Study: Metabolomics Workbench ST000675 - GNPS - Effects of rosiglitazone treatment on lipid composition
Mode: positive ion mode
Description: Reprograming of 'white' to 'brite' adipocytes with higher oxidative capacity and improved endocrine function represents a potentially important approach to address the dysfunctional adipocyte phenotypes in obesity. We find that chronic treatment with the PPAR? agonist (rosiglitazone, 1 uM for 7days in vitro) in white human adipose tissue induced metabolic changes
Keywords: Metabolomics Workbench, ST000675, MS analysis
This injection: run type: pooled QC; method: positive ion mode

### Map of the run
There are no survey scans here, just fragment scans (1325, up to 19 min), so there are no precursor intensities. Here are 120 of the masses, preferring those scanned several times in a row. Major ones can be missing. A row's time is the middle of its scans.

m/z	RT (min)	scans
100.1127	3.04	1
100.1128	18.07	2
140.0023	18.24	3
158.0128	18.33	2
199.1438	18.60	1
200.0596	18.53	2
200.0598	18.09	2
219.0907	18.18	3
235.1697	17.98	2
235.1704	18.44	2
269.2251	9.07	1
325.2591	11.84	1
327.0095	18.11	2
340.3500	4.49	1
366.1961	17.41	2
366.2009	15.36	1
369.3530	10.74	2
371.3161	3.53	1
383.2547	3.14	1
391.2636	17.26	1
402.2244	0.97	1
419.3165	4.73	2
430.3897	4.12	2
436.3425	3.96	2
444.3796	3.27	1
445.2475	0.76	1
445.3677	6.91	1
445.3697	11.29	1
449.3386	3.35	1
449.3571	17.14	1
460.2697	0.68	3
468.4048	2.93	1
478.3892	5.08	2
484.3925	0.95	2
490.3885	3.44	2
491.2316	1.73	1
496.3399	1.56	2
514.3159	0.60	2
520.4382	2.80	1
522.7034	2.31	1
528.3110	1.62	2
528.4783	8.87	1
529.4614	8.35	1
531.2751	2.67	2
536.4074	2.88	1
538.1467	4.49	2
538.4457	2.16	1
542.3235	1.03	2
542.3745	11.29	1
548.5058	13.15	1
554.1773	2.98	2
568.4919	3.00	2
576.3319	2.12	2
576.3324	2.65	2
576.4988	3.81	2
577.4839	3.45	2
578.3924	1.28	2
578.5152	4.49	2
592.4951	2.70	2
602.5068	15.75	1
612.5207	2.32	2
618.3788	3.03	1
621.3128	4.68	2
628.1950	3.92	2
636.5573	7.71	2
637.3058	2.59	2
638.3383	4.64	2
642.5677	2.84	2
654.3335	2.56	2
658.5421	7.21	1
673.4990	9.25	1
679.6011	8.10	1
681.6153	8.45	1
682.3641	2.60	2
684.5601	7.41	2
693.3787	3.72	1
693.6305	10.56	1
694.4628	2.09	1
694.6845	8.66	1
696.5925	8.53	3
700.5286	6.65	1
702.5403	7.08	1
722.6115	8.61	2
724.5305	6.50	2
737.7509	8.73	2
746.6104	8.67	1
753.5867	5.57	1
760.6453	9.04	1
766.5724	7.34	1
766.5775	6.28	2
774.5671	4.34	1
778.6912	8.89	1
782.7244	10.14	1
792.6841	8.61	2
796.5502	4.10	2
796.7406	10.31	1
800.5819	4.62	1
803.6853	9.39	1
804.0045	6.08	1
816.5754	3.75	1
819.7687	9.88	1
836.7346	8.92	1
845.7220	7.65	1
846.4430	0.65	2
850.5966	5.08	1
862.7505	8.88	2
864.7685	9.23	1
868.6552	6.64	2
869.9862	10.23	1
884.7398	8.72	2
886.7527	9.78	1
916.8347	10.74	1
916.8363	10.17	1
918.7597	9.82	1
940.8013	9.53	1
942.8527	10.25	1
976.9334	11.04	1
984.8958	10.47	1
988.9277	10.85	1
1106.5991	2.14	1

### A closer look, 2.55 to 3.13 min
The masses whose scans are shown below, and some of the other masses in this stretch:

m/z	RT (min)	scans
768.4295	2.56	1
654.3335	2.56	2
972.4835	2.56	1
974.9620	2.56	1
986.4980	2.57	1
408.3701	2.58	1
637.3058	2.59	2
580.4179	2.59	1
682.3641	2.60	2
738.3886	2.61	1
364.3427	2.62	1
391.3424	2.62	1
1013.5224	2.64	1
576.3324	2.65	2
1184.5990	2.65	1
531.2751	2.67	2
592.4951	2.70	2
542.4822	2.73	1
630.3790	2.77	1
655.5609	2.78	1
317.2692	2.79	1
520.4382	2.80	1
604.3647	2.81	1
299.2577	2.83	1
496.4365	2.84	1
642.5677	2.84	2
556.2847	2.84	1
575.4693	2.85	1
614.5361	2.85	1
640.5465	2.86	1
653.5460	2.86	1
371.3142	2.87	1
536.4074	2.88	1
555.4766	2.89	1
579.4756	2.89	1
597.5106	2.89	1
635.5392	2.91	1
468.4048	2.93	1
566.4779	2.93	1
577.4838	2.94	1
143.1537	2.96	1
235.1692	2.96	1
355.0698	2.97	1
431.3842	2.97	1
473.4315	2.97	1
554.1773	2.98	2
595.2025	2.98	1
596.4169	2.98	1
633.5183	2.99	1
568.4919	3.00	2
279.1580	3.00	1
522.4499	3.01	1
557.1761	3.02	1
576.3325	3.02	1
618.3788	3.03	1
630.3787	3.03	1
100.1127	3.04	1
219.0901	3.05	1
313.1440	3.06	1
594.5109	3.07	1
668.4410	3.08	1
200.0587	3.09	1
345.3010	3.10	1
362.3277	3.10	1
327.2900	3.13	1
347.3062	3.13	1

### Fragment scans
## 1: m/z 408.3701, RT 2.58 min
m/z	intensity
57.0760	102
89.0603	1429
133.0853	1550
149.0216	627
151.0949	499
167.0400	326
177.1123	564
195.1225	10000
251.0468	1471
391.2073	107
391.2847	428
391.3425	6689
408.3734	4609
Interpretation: Tentatively 2-[2-[2-(2-tetradecoxyethoxy)ethoxy]ethoxy]ethanol, CCCCCCCCCCCCCCOCCOCCOCCOCCO or a related isomer (C22H46O5, [M+NH4]+). Class: Organooxygen compounds.
Peaks: 195.1225 = C8H19O5+ | 391.3425 = C22H47O5+ (NH3 lost) | 408.3734 = C22H50NO5+ precursor

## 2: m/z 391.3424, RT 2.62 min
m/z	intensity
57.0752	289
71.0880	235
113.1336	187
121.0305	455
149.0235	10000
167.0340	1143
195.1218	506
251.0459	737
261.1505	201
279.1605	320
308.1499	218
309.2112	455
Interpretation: Appears at about the same time as scan 1, and together they fit one molecule, C22H46O5, as [M+NH4]+ there and [M+H]+ here. That would make the ion C22H47O5+.

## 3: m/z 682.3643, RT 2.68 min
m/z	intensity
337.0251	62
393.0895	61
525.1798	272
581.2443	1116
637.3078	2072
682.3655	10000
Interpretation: Formula candidates: C31H56NO15+, score 0.23. Losses from the precursor: C2H7N to 637.3078.

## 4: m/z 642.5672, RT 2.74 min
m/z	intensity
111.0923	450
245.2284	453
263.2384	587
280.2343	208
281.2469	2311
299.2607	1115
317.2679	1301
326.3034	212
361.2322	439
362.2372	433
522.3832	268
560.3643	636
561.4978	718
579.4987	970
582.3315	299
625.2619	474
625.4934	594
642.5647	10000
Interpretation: Best ion formula, uncertain: C38H76NO6+.
Peaks: 245.2284 = C18H29+ | 263.2384 = C18H31O+ | 281.2469 = C18H33O2+ | 299.2607 = C18H35O3+ | 317.2679 = C18H37O4+ | 579.4987 = C36H67O5+ | 642.5647 = C38H76NO6+ precursor

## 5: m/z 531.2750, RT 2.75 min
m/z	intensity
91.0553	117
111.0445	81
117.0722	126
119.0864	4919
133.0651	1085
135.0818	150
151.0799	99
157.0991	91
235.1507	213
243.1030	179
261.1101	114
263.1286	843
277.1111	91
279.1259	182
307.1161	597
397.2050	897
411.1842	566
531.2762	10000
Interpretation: Best ion formula, uncertain: C33H39O6+. Another ion of the same compound would help confirm this.
Peaks: 119.0864 = C9H11+ | 133.0651 = C9H9O+ | 235.1507 = C18H19+ | 263.1286 = C15H19O4+ | 397.2050 = C24H29O5+ (C9H10O lost) | 411.1842 = C24H27O6+ (C9H12 lost) | 531.2762 = C33H39O6+ precursor

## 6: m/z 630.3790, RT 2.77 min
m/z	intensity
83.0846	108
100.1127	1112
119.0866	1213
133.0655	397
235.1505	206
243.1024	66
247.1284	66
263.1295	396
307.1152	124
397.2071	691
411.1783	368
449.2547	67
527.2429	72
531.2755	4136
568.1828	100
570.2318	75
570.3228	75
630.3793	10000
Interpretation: Fragments with one fitting formula: 119.0866 C9H11+, 100.1127 C6H14N+.

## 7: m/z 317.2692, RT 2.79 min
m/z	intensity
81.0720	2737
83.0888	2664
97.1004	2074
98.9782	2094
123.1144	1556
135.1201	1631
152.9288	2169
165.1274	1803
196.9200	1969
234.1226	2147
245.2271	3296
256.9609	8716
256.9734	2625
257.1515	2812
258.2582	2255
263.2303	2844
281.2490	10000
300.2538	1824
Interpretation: Tentatively 9,10-Dihydroxystearic acid, CCCCCCCCC(O)C(O)CCCCCCCC(=O)O or a related isomer (C18H36O4, [M+H]+).

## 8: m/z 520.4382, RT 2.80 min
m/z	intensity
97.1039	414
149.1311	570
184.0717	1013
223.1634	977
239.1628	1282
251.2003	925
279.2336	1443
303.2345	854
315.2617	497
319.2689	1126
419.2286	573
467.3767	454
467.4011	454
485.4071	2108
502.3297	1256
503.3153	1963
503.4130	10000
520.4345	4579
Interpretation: Formula candidates: C32H58NO4+, score 0.74; C29H62NO4S+, score 0.26. The first would be C32H54O4 as [M+NH4]+. Assuming C32H58NO4+: assigned ions: 503.4130 C32H55O4+, 303.2345 C20H31O2+, 279.2336 C18H31O2+, 251.2003 C16H27O2+. Losses from the precursor: NH3 to 503.4130.

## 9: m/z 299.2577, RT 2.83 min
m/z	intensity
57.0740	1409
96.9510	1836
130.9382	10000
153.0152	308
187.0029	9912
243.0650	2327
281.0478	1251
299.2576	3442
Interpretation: Best ion formula, uncertain: C18H35O3+. Another ion of the same compound would help confirm this. Some main peaks are unassigned, so the spectrum may be mixed.

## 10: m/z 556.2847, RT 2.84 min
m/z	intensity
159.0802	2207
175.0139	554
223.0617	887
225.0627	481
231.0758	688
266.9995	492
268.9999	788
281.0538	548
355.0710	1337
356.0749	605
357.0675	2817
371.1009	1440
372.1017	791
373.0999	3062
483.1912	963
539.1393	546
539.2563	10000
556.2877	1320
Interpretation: Formula candidates: C30H39FN3O6+, score 0.15. Losses from the precursor: NH3 to 539.2563.

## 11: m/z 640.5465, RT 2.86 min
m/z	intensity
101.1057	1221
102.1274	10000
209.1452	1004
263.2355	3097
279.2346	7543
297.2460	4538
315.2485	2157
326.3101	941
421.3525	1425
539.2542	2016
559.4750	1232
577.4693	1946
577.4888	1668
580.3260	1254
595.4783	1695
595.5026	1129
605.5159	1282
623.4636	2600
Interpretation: Fragments with one fitting formula: 102.1274 C6H16N+.

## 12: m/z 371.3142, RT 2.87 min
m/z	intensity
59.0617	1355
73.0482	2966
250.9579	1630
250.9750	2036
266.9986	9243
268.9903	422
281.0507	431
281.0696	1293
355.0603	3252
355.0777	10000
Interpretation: Likely siloxane background ion.

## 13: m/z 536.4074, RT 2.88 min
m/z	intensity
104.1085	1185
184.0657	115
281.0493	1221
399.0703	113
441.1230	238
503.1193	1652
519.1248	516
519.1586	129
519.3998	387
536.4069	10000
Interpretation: Best ion formula, uncertain: C28H59NO6P+.

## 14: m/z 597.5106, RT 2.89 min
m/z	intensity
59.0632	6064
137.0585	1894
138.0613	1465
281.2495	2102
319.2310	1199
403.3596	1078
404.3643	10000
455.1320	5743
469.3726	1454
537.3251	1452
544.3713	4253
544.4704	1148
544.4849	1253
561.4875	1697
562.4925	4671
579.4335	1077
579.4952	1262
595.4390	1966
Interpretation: The ion is C36H69O6+. Another ion of the same compound would help confirm this.

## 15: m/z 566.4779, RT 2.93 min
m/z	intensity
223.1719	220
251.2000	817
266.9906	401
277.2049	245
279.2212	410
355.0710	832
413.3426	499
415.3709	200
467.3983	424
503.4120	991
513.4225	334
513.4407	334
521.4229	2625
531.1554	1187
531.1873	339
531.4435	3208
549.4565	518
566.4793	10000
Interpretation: Best ion formula, uncertain: C34H64NO5+. A better scan would help confirm this.
Peaks: 251.2000 = C16H27O2+ | 279.2212 = C17H29NO2+• | 503.4120 = C32H55O4+ | 521.4229 = C32H57O5+ (C2H7N lost) | 531.4435 = C34H59O4+ (H2O + NH3 lost) | 549.4565 = C34H61O5+ (NH3 lost) | 566.4793 = C34H64NO5+ precursor

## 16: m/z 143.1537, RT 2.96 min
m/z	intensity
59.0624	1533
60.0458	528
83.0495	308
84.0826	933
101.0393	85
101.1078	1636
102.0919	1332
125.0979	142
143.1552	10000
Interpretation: Losses from the precursor: C3H6 to 101.1078. Fragments with one fitting formula: 101.1078 C5H13N2+.

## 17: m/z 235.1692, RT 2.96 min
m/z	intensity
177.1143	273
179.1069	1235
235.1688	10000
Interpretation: [M+H]+ of C15H22O2; best candidate, uncertain: 3,5-Ditert-butyl-4-hydroxybenzaldehyde, CC(C)(C)c1cc(C=O)cc(C(C)(C)C)c1O. A better scan would help confirm this.
Possible structures for C15H22O2 [M+H]+ (probability): 3,5-Ditert-butyl-4-hydroxybenzaldehyde, CC(C)(C)c1cc(C=O)cc(C(C)(C)C)c1O, p=0.64 | 3,5-Di-tert-butylsalicylaldehyde, CC(C)(C)c1cc(C=O)c(O)c(C(C)(C)C)c1, p=0.13 | something else, p=0.23
Peaks: 179.1069 = C11H15O2+ (C4H8 lost) | 235.1688 = C15H23O2+ precursor

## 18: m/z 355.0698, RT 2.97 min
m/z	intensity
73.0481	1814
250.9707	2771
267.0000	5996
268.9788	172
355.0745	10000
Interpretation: Likely siloxane background ion.

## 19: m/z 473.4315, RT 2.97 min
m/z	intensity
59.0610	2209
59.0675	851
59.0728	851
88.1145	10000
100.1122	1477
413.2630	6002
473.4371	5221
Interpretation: Fragments with one fitting formula: 100.1122 C6H14N+, 59.0610 C2H7N2+.

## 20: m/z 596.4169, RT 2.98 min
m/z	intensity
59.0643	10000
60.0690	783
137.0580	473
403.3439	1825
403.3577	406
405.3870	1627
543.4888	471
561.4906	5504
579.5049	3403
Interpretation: The ion is C33H58NO8+. A better scan would help confirm this.

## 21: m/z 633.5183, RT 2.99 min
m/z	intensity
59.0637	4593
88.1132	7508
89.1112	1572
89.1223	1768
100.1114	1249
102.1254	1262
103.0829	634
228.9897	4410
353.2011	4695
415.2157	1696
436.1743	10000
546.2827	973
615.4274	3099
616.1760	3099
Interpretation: Best ion formula, uncertain: C38H69N2O5+. Another ion of the same compound would help confirm this.

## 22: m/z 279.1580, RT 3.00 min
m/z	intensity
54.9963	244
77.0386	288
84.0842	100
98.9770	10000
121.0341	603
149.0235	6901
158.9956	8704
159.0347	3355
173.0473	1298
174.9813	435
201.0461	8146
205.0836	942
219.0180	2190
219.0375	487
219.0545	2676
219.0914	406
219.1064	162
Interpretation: Probably not a sample metabolite as such: calcium adduct ion, CaC10H27N2O4+.

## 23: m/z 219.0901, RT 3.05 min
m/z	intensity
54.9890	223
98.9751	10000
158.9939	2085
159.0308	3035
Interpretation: Likely metal adduct ion.

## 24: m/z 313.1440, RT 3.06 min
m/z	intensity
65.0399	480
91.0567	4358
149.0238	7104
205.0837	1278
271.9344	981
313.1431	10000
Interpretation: Likely Benzyl butyl phthalate, CCCCOC(=O)c1ccccc1C(=O)OCc1ccccc1 or a close isomer (C19H20O4, [M+H]+). A better scan would help confirm this.
Peaks: 65.0399 = C5H5+ | 149.0238 = C8H5O3+ (C11H16O lost) | 313.1431 = C19H21O4+ precursor

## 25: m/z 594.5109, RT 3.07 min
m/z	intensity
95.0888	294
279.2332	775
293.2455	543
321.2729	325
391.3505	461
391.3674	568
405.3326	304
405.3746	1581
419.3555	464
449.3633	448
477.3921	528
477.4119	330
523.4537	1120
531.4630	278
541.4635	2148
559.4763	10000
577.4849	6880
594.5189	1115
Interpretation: Ion C36H68NO5+, likely [M+NH4]+ of C36H64O5; structure open.
Peaks: 279.2332 = C18H31O2+ | 405.3746 = C27H49O2+ (C9H19NO3 lost) | 419.3555 = C27H47O3+ (C9H21NO2 lost) | 449.3633 = C28H49O4+ (C8H19NO lost) | 523.4537 = C36H59O2+ | 541.4635 = C36H61O3+ (2 H2O + NH3 lost) | 559.4763 = C36H63O4+ (H2O + NH3 lost) | 577.4849 = C36H65O5+ (NH3 lost)

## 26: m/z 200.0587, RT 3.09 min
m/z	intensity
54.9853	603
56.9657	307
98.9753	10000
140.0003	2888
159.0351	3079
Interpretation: Probably not a sample metabolite as such: calcium adduct ion, CaC7H14NO3+.

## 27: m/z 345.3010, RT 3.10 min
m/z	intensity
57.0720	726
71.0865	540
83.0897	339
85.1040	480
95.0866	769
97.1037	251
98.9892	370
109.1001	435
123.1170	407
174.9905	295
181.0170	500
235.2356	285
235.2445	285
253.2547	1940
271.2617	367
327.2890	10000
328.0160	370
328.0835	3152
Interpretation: A weak lead: MG 17:0, C20H40O4, [M+H]+. A better scan would help confirm this.
Peaks: 71.0865 = C5H11+ | 95.0866 = C7H11+ | 123.1170 = C9H15+ | 253.2547 = C17H33O+ (C3H8O3 lost) | 327.2890 = C20H39O3+ (H2O lost)

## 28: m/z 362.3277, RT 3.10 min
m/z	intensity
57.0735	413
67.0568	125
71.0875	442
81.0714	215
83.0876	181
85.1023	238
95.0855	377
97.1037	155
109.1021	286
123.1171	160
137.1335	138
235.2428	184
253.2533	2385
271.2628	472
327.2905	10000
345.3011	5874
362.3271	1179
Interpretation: Appears at about the same time as scan 27, and together they fit one molecule, C20H40O4, as [M+H]+ there and [M+NH4]+ here. Probably MG 17:0, C20H40O4, as [M+NH4]+.
Peaks: 253.2533 = C17H33O+ | 271.2628 = C17H35O2+ (C3H9NO2 lost) | 327.2905 = C20H39O3+ (H2O + NH3 lost) | 345.3011 = C20H41O4+ (NH3 lost) | 362.3271 = C20H44NO4+ precursor

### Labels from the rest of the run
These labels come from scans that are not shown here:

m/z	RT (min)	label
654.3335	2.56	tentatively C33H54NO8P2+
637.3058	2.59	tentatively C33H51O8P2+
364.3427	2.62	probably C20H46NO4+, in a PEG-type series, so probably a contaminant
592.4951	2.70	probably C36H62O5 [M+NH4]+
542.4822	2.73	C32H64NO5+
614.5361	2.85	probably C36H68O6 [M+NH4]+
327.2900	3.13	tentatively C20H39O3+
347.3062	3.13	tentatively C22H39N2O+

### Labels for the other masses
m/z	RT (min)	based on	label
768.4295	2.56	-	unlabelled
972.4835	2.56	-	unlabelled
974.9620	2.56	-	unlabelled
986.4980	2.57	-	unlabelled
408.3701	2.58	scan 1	tentatively 2-[2-[2-(2-tetradecoxyethoxy)ethoxy]ethoxy]ethanol or an isomer, C22H46O5 [M+NH4]+, usually a lab contaminant
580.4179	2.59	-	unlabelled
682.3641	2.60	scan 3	unlabelled
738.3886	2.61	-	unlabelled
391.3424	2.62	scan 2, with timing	probably [M+H]+ of the molecule that gives 408.3701 (C22H46O5), usually a lab contaminant
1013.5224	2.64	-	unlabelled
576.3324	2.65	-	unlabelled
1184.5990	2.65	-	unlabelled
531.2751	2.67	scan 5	tentatively C33H39O6+
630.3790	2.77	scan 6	unlabelled
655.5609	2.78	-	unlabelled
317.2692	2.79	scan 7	tentatively 9,10-Dihydroxystearic acid or an isomer, C18H36O4 [M+H]+
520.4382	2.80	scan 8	unlabelled
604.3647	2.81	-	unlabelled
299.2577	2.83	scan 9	tentatively C18H35O3+ (the spectrum may be mixed)
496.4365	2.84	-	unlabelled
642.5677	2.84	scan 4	tentatively C38H76NO6+
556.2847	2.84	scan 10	unlabelled
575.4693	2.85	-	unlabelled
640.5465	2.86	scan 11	unlabelled
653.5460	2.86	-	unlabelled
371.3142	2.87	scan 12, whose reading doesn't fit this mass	unlabelled
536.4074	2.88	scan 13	tentatively C28H59NO6P+
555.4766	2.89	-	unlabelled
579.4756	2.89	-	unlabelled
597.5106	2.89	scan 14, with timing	probably [M+H]+ of the molecule that gives 614.5361 (C36H68O6)
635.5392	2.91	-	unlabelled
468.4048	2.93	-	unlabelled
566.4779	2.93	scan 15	tentatively C34H64NO5+
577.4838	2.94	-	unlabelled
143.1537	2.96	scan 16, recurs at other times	unlabelled (perhaps background, or a peak's tail)
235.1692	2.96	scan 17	tentatively 3,5-Ditert-butyl-4-hydroxybenzaldehyde, C15H22O2 [M+H]+, usually a lab contaminant
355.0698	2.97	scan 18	probably a siloxane background ion
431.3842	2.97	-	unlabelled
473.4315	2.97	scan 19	unlabelled
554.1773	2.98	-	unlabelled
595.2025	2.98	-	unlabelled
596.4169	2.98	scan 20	probably C33H58NO8+
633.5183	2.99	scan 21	tentatively C38H69N2O5+
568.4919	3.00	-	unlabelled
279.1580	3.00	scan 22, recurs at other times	probably a calcium adduct ion (perhaps background, or a peak's tail)
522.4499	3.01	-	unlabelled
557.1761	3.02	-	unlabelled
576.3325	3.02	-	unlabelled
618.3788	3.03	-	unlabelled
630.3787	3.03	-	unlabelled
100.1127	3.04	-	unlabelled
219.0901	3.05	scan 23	probably a metal adduct ion
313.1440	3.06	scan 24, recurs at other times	likely Benzyl butyl phthalate or an isomer, C19H20O4 [M+H]+, usually a lab contaminant (perhaps background, or a peak's tail)
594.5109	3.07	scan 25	probably C36H64O5 [M+NH4]+
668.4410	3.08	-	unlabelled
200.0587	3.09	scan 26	probably a calcium adduct ion
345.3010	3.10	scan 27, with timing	probably [M+H]+ of the molecule that gives 362.3277 (likely MG 17:0)
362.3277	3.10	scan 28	likely MG 17:0, C20H40O4 [M+NH4]+

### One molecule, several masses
- At 2.58 min, 2 masses probably come from one molecule, tentatively 2-[2-[2-(2-tetradecoxyethoxy)ethoxy]ethoxy]ethanol or an isomer (C22H46O5), usually a lab contaminant: 408.3701 [M+NH4]+ and 391.3424 [M+H]+.
- At 2.85 min, 2 masses probably come from one molecule, C36H68O6: 614.5361 [M+NH4]+ and 597.5106 [M+H]+.
- At 3.10 min, 2 masses probably come from one molecule, likely MG 17:0 (C20H40O4): 362.3277 [M+NH4]+ and 345.3010 [M+H]+.